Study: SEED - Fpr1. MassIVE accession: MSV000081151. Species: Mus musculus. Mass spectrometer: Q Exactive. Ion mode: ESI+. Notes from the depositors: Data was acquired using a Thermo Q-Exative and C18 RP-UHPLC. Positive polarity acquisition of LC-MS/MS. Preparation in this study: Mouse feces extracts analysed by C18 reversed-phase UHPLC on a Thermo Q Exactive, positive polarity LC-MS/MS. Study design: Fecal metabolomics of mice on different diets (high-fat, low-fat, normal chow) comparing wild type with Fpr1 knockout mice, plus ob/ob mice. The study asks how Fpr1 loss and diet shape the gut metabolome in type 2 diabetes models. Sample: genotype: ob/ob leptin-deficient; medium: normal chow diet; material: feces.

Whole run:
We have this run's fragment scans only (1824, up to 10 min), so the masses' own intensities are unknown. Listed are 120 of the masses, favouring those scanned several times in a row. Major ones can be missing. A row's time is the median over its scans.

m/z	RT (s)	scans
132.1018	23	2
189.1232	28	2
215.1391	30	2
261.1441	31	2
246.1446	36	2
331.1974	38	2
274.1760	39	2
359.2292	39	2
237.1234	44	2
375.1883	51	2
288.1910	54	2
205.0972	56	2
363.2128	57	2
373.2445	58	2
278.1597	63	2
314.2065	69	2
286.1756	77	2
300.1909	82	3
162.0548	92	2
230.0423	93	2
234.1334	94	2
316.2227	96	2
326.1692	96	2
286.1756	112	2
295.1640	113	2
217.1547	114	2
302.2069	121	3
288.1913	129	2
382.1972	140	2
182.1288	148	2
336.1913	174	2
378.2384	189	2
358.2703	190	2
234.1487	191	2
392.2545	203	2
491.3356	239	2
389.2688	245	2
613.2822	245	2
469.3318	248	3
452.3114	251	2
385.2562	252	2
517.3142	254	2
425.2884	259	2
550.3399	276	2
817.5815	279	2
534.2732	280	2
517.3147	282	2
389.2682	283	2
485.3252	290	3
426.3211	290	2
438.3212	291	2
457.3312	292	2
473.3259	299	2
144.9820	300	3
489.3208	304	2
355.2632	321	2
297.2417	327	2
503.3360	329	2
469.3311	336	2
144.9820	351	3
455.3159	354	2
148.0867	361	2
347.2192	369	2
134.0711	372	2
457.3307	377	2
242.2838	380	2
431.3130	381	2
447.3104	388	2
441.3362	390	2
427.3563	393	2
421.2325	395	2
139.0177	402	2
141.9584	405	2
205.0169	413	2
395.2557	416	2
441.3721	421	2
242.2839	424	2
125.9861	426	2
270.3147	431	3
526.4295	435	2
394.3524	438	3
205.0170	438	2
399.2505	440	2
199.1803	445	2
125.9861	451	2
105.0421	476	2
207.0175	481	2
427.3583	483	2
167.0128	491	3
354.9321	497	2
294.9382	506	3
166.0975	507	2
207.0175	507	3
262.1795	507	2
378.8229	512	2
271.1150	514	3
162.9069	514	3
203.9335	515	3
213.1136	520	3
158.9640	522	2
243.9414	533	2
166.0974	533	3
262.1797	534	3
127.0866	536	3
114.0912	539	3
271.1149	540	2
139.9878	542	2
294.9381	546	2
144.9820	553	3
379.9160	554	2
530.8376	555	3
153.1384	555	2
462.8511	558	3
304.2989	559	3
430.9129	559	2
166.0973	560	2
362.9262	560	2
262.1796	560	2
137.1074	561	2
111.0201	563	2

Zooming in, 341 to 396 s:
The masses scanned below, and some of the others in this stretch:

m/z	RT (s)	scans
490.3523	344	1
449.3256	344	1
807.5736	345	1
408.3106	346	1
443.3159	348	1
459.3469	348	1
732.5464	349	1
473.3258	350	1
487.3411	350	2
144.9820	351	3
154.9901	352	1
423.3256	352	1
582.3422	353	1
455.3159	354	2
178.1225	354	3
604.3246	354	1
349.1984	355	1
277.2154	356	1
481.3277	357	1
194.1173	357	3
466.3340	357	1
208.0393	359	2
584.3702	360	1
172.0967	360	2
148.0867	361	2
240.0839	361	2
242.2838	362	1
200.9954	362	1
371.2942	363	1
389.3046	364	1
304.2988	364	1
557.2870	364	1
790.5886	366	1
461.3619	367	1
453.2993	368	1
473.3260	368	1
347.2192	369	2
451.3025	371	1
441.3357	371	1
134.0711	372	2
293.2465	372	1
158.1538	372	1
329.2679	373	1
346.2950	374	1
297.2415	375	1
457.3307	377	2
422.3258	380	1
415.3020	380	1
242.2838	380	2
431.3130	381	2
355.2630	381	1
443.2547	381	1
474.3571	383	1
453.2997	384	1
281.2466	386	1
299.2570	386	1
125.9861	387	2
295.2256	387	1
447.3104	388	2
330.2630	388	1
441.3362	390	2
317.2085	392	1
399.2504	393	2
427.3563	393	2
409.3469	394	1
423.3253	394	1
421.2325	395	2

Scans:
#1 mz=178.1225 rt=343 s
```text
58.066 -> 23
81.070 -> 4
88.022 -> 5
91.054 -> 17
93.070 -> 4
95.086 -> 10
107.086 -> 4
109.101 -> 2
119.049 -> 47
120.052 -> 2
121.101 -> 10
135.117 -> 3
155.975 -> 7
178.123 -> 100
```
Ion C11H16NO+, likely [M]+ of C11H16NO; structure open. Confidence 0.86.
Ranked candidates for C11H16NO [M]+:
- 0.26 (2-formylphenyl)methyl-trimethylazanium, C[N+](C)(C)Cc1ccccc1C=O
- 0.14 trimethyl(phenacyl)azanium, C[N+](C)(C)CC(=O)c1ccccc1
- 0.12 (3-formylphenyl)methyl-trimethylazanium, C[N+](C)(C)Cc1cccc(C=O)c1
- 0.10 (4-formylphenyl)methyl-trimethylazanium, C[N+](C)(C)Cc1ccc(C=O)cc1
- 0.38 something else
Assigned peaks:
- 58.066 C3H8N+
- 81.070 C6H9+ (C5H7NO lost)
- 91.054 C7H7+ (C4H9NO lost)
- 93.070 C7H9+ (C4H7NO lost)
- 95.086 C7H11+ (C4H5NO lost)
- 107.086 C8H11+ (C3H5NO lost)
- 119.049 C8H7O+ (C3H9N lost)
- 121.101 C9H13+ (C2H3NO lost)
- 135.117 C10H15+ (HNCO lost)
- 178.123 C11H16NO+ precursor

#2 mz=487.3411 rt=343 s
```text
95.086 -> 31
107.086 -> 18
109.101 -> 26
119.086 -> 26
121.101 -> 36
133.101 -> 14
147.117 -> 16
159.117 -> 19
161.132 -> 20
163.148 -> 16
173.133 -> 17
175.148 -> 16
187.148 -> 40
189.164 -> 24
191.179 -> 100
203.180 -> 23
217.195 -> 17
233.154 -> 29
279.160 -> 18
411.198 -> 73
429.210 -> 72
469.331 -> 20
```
Ion C30H47O5+, likely [M+H]+ of C30H46O5; structure open. Confidence 0.94.
Ranked candidates for C30H46O5 [M+H]+:
- 0.21 CC1(C(=O)O)CCC2(C(=O)O)CCC3(C)C(=CCC4C5(C)CCC(O)C(C)(C)C5CCC43C)C2C1
- 0.79 something else
Assigned peaks:
- 95.086 C7H11+
- 107.086 C8H11+
- 109.101 C8H13+
- 119.086 C9H11+
- 121.101 C9H13+
- 133.101 C10H13+
- 147.117 C11H15+
- 159.117 C12H15+
- 161.132 C12H17+
- 163.148 C12H19+
- 173.133 C13H17+
- 175.148 C13H19+
- 187.148 C14H19+
- 189.164 C14H21+
- 191.179 C14H23+
- 203.180 C15H23+
- 217.195 C16H25+
- 233.154 C15H21O2+
- 279.160 C16H23O4+
- 469.331 C30H45O4+ (H2O lost)

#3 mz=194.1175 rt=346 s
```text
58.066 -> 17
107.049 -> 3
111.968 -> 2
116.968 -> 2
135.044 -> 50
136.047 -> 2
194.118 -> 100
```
[M]+ of C11H16NO2; best candidate, uncertain: (4-carboxyphenyl)methyl-trimethylazanium, C[N+](C)(C)Cc1ccc(C(=O)O)cc1. Confidence 0.57.
Ranked candidates for C11H16NO2 [M]+:
- 0.57 (4-carboxyphenyl)methyl-trimethylazanium, C[N+](C)(C)Cc1ccc(C(=O)O)cc1
- 0.06 (3-carboxyphenyl)methyl-trimethylazanium, C[N+](C)(C)Cc1cccc(C(=O)O)c1
- 0.37 something else
Assigned peaks:
- 58.066 C3H8N+
- 107.049 C7H7O+ (C4H9NO lost)
- 135.044 C8H7O2+ (C3H9N lost)
- 194.118 C11H16NO2+ precursor

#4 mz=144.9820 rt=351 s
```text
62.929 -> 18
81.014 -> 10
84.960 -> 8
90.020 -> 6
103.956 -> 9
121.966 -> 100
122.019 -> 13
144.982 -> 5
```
Reads as inorganic or metal-containing ion. This scan alone may not settle the call. Confidence 0.78.

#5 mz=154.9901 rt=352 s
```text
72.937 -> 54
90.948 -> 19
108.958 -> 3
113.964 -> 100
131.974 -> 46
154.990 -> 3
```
Reads as inorganic or metal-containing ion. Confidence 0.80.

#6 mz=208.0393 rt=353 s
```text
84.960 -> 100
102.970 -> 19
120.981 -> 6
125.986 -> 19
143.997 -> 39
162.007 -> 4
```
Likely calcium adduct ion: CaC7H10N3O2+. Confidence 0.80.

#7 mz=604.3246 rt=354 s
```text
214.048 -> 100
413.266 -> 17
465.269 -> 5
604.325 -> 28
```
Ion C34H47NNaO7+, likely [M+Na]+ of C34H47NO7; structure open. This scan alone may not settle the call. Confidence 0.77.
Ranked candidates for C34H47NO7 [M+Na]+:
- 0.12 CC(CCC(=O)O)C1CCC2C3C(O)CC4CC(OC(=O)CC5C(=O)Nc6ccccc65)CCC4(C)C3CC(O)C12C (in silico)
- 0.88 something else
Assigned peaks:
- 214.048 C10H9NNaO3+
- 413.266 C24H38NaO4+
- 604.325 C34H47NNaO7+ precursor

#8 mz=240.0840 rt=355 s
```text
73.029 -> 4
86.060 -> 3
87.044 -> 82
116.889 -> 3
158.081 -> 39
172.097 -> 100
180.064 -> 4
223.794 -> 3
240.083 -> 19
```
Best ion formula, uncertain: C9H15NNaO5+. Another ion of the same compound would help confirm this. Confidence 0.87.
Assigned peaks:
- 87.044 C4H7O2+
- 158.081 C7H12NO3+ (C2H3NaO2 lost)
- 172.097 C8H14NO3+ (CHNaO2 lost)
- 180.064 C7H11NNaO3+ (C2H4O2 lost)
- 240.083 C9H15NNaO5+ precursor

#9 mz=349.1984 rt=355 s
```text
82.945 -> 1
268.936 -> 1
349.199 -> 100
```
Ion formula C18H30NaO5+; adduct and structure open. Another ion of the same compound would help confirm this.

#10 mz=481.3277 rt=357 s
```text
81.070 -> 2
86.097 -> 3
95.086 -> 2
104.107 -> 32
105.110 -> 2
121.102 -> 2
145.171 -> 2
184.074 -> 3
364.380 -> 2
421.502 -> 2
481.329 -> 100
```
Ion formula C29H46NaO4+; adduct and structure open. Another ion of the same compound would help confirm this.

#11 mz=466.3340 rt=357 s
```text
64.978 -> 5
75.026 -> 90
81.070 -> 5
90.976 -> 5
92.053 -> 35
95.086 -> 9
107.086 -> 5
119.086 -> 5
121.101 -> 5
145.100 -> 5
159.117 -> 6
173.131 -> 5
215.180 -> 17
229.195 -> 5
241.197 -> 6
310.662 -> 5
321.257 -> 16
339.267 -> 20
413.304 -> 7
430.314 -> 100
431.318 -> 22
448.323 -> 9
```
Tentatively CSCCNC(=O)CCC(C)C1CCC2C3CCC4CC(O)CCC4(C)C3CC(O)C12C or a related isomer (C27H47NO3S, [M+H]+). Confidence 0.52.
Ranked candidates for C27H47NO3S [M+H]+:
- 0.43 CSCCNC(=O)CCC(C)C1CCC2C3CCC4CC(O)CCC4(C)C3CC(O)C12C
- 0.19 CSCCNC(=O)CCC(C)C1CCC2C3C(O)CC4CC(O)CCC4(C)C3CCC12C
- 0.38 something else
Assigned peaks:
- 75.026 C3H7S+
- 81.070 C6H9+
- 92.053 C3H10NS+
- 95.086 C7H11+
- 107.086 C8H11+
- 119.086 C9H11+
- 121.101 C9H13+
- 145.100 C11H13+
- 159.117 C12H15+
- 215.180 C16H23+
- 229.195 C17H25+
- 321.257 C24H33+
- 339.267 C24H35O+
- 430.314 C27H44NOS+ (2 H2O lost)
- 448.323 C27H46NO2S+ (H2O lost)

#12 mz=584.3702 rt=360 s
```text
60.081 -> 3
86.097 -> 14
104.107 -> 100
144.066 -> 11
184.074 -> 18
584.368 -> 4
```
Best ion formula, uncertain: C31H55NO7P+. Confidence 0.73.
Assigned peaks:
- 86.097 C5H12N+
- 104.107 C5H14NO+
- 144.066 C6H10NO3+
- 184.074 C5H15NO4P+
- 584.368 C31H55NO7P+ precursor

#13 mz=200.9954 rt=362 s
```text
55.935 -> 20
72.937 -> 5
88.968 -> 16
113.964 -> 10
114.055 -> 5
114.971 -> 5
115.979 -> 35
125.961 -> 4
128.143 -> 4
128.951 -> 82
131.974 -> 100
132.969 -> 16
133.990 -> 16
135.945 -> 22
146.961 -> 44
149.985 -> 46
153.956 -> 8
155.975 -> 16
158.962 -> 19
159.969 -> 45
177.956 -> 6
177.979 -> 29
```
Reads as inorganic or metal-containing ion. Confidence 0.80.

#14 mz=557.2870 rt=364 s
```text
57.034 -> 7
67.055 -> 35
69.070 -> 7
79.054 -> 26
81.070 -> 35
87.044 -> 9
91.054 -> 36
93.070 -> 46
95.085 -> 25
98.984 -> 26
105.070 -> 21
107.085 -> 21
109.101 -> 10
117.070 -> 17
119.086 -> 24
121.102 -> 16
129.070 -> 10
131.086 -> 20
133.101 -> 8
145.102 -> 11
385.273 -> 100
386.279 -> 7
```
A weak lead: LPG 22:6, C28H45O9P, [M+H]+. Confidence 0.63.
Assigned peaks:
- 57.034 C3H5O+
- 67.055 C5H7+
- 69.070 C5H9+
- 79.054 C6H7+
- 81.070 C6H9+
- 87.044 C4H7O2+
- 91.054 C7H7+
- 93.070 C7H9+
- 95.085 C7H11+
- 98.984 H4O4P+
- 105.070 C8H9+
- 107.085 C8H11+
- 109.101 C8H13+
- 117.070 C9H9+
- 119.086 C9H11+
- 121.102 C9H13+
- 129.070 C10H9+
- 131.086 C10H11+
- 133.101 C10H13+
- 145.102 C11H13+

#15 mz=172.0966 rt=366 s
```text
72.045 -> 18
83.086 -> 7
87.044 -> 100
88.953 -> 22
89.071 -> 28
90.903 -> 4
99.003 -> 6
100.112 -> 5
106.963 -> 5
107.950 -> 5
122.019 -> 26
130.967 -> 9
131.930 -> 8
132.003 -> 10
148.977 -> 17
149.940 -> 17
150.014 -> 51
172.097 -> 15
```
Best ion formula, uncertain: C8H14NO3+.

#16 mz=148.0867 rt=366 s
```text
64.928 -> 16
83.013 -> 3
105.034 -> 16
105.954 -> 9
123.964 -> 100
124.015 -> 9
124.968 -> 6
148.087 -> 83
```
Best ion formula, uncertain: C8H10N3+. Another ion of the same compound would help confirm this.

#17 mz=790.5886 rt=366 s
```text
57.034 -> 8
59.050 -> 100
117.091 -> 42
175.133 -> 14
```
Likely CC(O)COC(C)COC(C)COC(C)COC(C)COC(C)COC(C)COC(C)COC(C)COC(C)COC(C)COC(C)COC(C)CO (C39H80O14, [M+NH4]+). Confidence 0.77.
Ranked candidates for C39H80O14 [M+NH4]+:
- 0.77 CC(O)COC(C)COC(C)COC(C)COC(C)COC(C)COC(C)COC(C)COC(C)COC(C)COC(C)COC(C)COC(C)CO
- 0.23 something else
Assigned peaks:
- 57.034 C3H5O+
- 59.050 C3H7O+
- 117.091 C6H13O2+
- 175.133 C9H19O3+

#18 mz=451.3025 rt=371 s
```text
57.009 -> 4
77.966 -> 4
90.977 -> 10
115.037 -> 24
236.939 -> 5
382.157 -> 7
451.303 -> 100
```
Ion C24H44NaO6+, likely [M+Na]+ of C24H44O6; structure open.

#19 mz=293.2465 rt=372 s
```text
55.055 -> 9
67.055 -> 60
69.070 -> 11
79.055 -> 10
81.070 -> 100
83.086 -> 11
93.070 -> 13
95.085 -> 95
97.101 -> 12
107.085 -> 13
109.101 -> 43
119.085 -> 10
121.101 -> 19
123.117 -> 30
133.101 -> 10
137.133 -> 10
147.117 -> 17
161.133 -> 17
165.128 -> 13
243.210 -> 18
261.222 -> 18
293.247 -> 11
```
A weak lead: FA 18:3 methyl ester, C19H32O2, [M+H]+. Confidence 0.84.
Assigned peaks:
- 55.055 C4H7+
- 67.055 C5H7+
- 69.070 C5H9+
- 79.055 C6H7+
- 81.070 C6H9+
- 83.086 C6H11+
- 93.070 C7H9+
- 95.085 C7H11+
- 97.101 C7H13+
- 107.085 C8H11+
- 109.101 C8H13+
- 119.085 C9H11+
- 121.101 C9H13+
- 123.117 C9H15+
- 133.101 C10H13+
- 137.133 C10H17+
- 147.117 C11H15+
- 161.133 C12H17+
- 165.128 C11H17O+
- 243.210 C18H27+
- 261.222 C18H29O+ (CH4O lost)
- 293.247 C19H33O2+ precursor

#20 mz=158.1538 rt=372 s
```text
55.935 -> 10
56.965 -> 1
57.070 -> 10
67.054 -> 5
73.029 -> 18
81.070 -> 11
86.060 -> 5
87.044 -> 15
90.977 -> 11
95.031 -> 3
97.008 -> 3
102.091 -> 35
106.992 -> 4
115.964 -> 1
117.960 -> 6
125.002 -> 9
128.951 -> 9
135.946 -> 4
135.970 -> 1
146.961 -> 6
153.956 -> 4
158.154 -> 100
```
Ion C9H20NO+, likely [M+H]+ of C9H19NO; structure open.

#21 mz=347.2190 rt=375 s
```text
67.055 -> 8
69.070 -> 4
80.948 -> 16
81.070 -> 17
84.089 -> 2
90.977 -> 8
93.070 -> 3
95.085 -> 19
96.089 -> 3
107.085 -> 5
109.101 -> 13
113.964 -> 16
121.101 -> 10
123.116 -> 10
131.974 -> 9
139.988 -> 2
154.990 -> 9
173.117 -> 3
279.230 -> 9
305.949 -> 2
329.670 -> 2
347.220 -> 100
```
Ion formula C19H32NaO4+; adduct and structure open. Another ion of the same compound would help confirm this. Confidence 0.97.
Assigned peaks:
- 67.055 C5H7+
- 69.070 C5H9+
- 81.070 C6H9+
- 93.070 C7H9+
- 95.085 C7H11+
- 107.085 C8H11+
- 109.101 C8H13+
- 121.101 C9H13+
- 123.116 C9H15+
- 173.117 C9H17O3+
- 347.220 C19H32NaO4+ precursor

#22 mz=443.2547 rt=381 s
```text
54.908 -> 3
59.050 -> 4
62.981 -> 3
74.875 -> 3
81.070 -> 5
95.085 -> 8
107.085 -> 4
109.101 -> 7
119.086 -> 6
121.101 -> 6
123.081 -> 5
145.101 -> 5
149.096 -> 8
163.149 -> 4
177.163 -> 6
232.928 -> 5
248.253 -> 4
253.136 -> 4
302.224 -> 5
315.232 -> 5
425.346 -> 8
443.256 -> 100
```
[M+K]+ of C25H40O4; probably methyl (3alpha)-3-hydroxy-12-oxocholan-24-oate, COC(=O)CCC(C)C1CCC2C3CCC4CC(O)CCC4(C)C3CC(=O)C12C or a near isomer. Another ion of the same compound would help confirm this. Confidence 0.73.
Assigned peaks:
- 59.050 C3H7O+
- 81.070 C6H9+
- 95.085 C7H11+
- 107.085 C8H11+
- 109.101 C8H13+
- 119.086 C9H11+
- 121.101 C9H13+
- 123.081 C8H11O+
- 145.101 C11H13+
- 149.096 C10H13O+
- 163.149 C12H19+
- 177.163 C13H21+
- 253.136 C16H22K+
- 302.224 C20H30O2+•
- 315.232 C21H31O2+
- 443.256 C25H40KO4+ precursor

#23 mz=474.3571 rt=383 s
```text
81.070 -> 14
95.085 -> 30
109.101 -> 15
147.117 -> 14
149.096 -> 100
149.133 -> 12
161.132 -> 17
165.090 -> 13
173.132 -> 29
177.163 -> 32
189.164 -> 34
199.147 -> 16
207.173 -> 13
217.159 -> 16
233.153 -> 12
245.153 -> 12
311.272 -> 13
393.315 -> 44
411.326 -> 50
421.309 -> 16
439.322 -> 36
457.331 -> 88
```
Ion formula C29H48NO4+; adduct and structure open. Confidence 1.00.
Assigned peaks:
- 81.070 C6H9+
- 95.085 C7H11+
- 109.101 C8H13+
- 147.117 C11H15+
- 149.096 C10H13O+
- 149.133 C11H17+
- 161.132 C12H17+
- 173.132 C13H17+
- 177.163 C13H21+
- 189.164 C14H21+
- 207.173 C14H23O+
- 217.159 C15H21O+
- 233.153 C15H21O2+
- 245.153 C16H21O2+
- 311.272 C23H35+
- 393.315 C28H41O+
- 411.326 C28H43O2+ (CH5NO2 lost)
- 421.309 C29H41O2+ (2 H2O + NH3 lost)
- 439.322 C29H43O3+ (H2O + NH3 lost)
- 457.331 C29H45O4+ (NH3 lost)

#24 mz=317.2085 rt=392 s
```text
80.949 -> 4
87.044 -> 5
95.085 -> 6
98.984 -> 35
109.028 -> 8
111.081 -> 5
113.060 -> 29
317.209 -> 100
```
Ion formula C18H30NaO3+; adduct and structure open. Another ion of the same compound would help confirm this. Confidence 0.90.
Assigned peaks:
- 87.044 C4H7O2+
- 95.085 C7H11+
- 109.028 C6H5O2+
- 111.081 C7H11O+
- 113.060 C6H9O2+
- 317.209 C18H30NaO3+ precursor

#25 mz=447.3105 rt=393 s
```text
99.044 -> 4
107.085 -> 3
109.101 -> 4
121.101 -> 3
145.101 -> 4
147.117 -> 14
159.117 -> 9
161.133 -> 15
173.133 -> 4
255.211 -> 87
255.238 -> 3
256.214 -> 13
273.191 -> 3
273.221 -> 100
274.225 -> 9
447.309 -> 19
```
Ion C27H43O5+, likely [M+H]+ of C27H42O5; structure open. Confidence 0.98.
Assigned peaks:
- 99.044 C5H7O2+
- 147.117 C11H15+
- 159.117 C12H15+
- 161.133 C12H17+
- 255.211 C19H27+
- 273.221 C19H29O+
- 447.309 C27H43O5+ precursor

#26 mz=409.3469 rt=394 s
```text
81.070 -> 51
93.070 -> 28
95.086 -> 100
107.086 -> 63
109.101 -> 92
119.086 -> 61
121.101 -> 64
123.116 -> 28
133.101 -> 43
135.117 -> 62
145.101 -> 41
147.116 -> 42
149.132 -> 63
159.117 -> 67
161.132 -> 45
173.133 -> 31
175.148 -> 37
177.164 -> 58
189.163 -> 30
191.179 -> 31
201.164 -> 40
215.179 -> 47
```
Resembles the [M+H-H2O]+ spectrum of Allobetulin (CC1(C)CCC23CCC4(C)C(CCC5C6(C)CCC(O)C(C)(C)C6CCC54C)C2C1OC3, m/z 425.3778); the precursor differs by -CH4. Ion formula C29H45O+. Treat the relationship as a lead only.
Assigned peaks:
- 81.070 C6H9+
- 93.070 C7H9+
- 95.086 C7H11+
- 107.086 C8H11+
- 109.101 C8H13+
- 119.086 C9H11+
- 121.101 C9H13+
- 123.116 C9H15+
- 133.101 C10H13+
- 135.117 C10H15+
- 145.101 C11H13+
- 147.116 C11H15+
- 149.132 C11H17+
- 159.117 C12H15+
- 161.132 C12H17+
- 173.133 C13H17+
- 175.148 C13H19+
- 177.164 C13H21+
- 189.163 C14H21+
- 191.179 C14H23+
- 201.164 C15H21+
- 215.179 C16H23+

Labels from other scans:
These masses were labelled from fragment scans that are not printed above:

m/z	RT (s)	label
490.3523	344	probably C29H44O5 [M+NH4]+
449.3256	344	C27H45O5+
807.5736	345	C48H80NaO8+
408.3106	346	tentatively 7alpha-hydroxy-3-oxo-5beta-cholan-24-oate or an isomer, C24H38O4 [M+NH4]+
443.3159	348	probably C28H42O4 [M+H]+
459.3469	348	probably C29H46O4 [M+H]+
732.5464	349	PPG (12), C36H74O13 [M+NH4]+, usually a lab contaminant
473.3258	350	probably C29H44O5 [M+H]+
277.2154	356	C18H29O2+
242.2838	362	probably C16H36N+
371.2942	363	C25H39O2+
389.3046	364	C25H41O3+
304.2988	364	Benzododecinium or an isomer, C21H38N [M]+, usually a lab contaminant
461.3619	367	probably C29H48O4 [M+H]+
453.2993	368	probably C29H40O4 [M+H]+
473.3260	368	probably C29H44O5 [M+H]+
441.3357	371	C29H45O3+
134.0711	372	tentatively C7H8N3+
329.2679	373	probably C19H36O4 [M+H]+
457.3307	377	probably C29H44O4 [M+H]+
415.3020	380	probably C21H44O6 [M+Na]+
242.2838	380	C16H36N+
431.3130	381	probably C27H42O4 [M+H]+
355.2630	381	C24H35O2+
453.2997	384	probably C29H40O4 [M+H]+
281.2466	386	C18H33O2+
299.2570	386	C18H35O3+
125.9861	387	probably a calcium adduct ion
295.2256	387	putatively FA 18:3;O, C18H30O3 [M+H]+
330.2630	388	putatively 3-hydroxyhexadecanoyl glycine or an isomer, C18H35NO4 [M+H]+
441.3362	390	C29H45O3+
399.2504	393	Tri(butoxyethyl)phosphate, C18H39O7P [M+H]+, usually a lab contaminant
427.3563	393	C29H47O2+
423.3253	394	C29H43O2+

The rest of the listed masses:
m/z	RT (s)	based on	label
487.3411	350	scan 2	probably C30H46O5 [M+H]+
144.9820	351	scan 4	probably an inorganic or metal-containing ion
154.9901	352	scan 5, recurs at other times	probably an inorganic or metal-containing ion (perhaps background, or a peak's tail)
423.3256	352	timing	probably [M+H-2H2O]+ of the molecule that gives 459.3469 (C29H46O4)
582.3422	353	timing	probably [M+H]+ of the molecule that gives 604.3246 (C34H47NO7)
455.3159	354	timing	probably [M+H-H2O]+ of the molecule that gives 473.3258 (C29H44O5)
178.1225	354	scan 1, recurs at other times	probably C11H16NO [M]+ (perhaps background, or a peak's tail)
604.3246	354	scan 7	probably C34H47NO7 [M+Na]+
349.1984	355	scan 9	probably C18H30NaO5+
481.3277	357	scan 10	probably C29H46NaO4+
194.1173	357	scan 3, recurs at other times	tentatively (4-carboxyphenyl)methyl-trimethylazanium, C11H16NO2 [M]+, usually a lab contaminant (perhaps background, or a peak's tail)
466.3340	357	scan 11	tentatively CSCCNC(=O)CCC(C)C1CCC2C3CCC4CC(O)CCC4(C)C3CC(O)C12C or an isomer, C27H47NO3S [M+H]+
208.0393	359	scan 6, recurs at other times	probably a calcium adduct ion (perhaps background, or a peak's tail)
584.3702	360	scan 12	tentatively C31H55NO7P+
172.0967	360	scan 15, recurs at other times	tentatively C8H14NO3+ (perhaps background, or a peak's tail)
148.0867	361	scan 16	tentatively C8H10N3+
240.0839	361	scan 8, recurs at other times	tentatively C9H15NNaO5+ (perhaps background, or a peak's tail)
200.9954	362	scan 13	probably an inorganic or metal-containing ion
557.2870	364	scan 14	tentatively LPG 22:6, C28H45O9P [M+H]+
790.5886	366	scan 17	likely CC(O)COC(C)COC(C)COC(C)COC(C)COC(C)COC(C)COC(C)COC(C)COC(C)COC(C)COC(C)COC(C)CO, C39H80O14 [M+NH4]+, usually a lab contaminant
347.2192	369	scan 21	probably C19H32NaO4+
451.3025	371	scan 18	probably C24H44O6 [M+Na]+
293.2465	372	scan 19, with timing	tentatively FA 18:3 methyl ester, C19H32O2 [M+H]+, though it may just be [M+H-2H2O]+ of the molecule that gives 329.2679 (C19H36O4)
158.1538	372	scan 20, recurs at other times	probably C9H19NO [M+H]+ (perhaps background, or a peak's tail)
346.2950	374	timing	probably [M+NH4]+ of the molecule that gives 329.2679 (C19H36O4)
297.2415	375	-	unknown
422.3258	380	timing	probably [M+NH4]+ of the molecule that gives 443.2547 (C25H40O4)
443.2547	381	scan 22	likely methyl (3alpha)-3-hydroxy-12-oxocholan-24-oate or an isomer, C25H40O4 [M+K]+
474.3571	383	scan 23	C29H48NO4+
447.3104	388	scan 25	probably C27H42O5 [M+H]+
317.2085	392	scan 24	probably C18H30NaO3+
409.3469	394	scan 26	C29H45O+
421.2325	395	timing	probably [M+Na]+ of the molecule that gives 399.2504 (Tri(butoxyethyl)phosphate), usually a lab contaminant

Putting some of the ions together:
- At 348 s, 2 masses probably come from one molecule, C29H46O4: 459.3469 [M+H]+ and 423.3256 [M+H-2H2O]+.
- At 350 s, 2 masses probably come from one molecule, C29H44O5: 473.3258 [M+H]+ and 455.3159 [M+H-H2O]+.
- At 354 s, 2 masses probably come from one molecule, C34H47NO7: 604.3246 [M+Na]+ and 582.3422 [M+H]+.
- At 373 s, 2 masses probably come from one molecule, C19H36O4: 329.2679 [M+H]+ and 346.2950 [M+NH4]+.
- At 381 s, 2 masses probably come from one molecule, likely methyl (3alpha)-3-hydroxy-12-oxocholan-24-oate or an isomer (C25H40O4): 443.2547 [M+K]+ and 422.3258 [M+NH4]+.
- At 393 s, 2 masses probably come from one molecule, Tri(butoxyethyl)phosphate (C18H39O7P), usually a lab contaminant: 399.2504 [M+H]+ and 421.2325 [M+Na]+.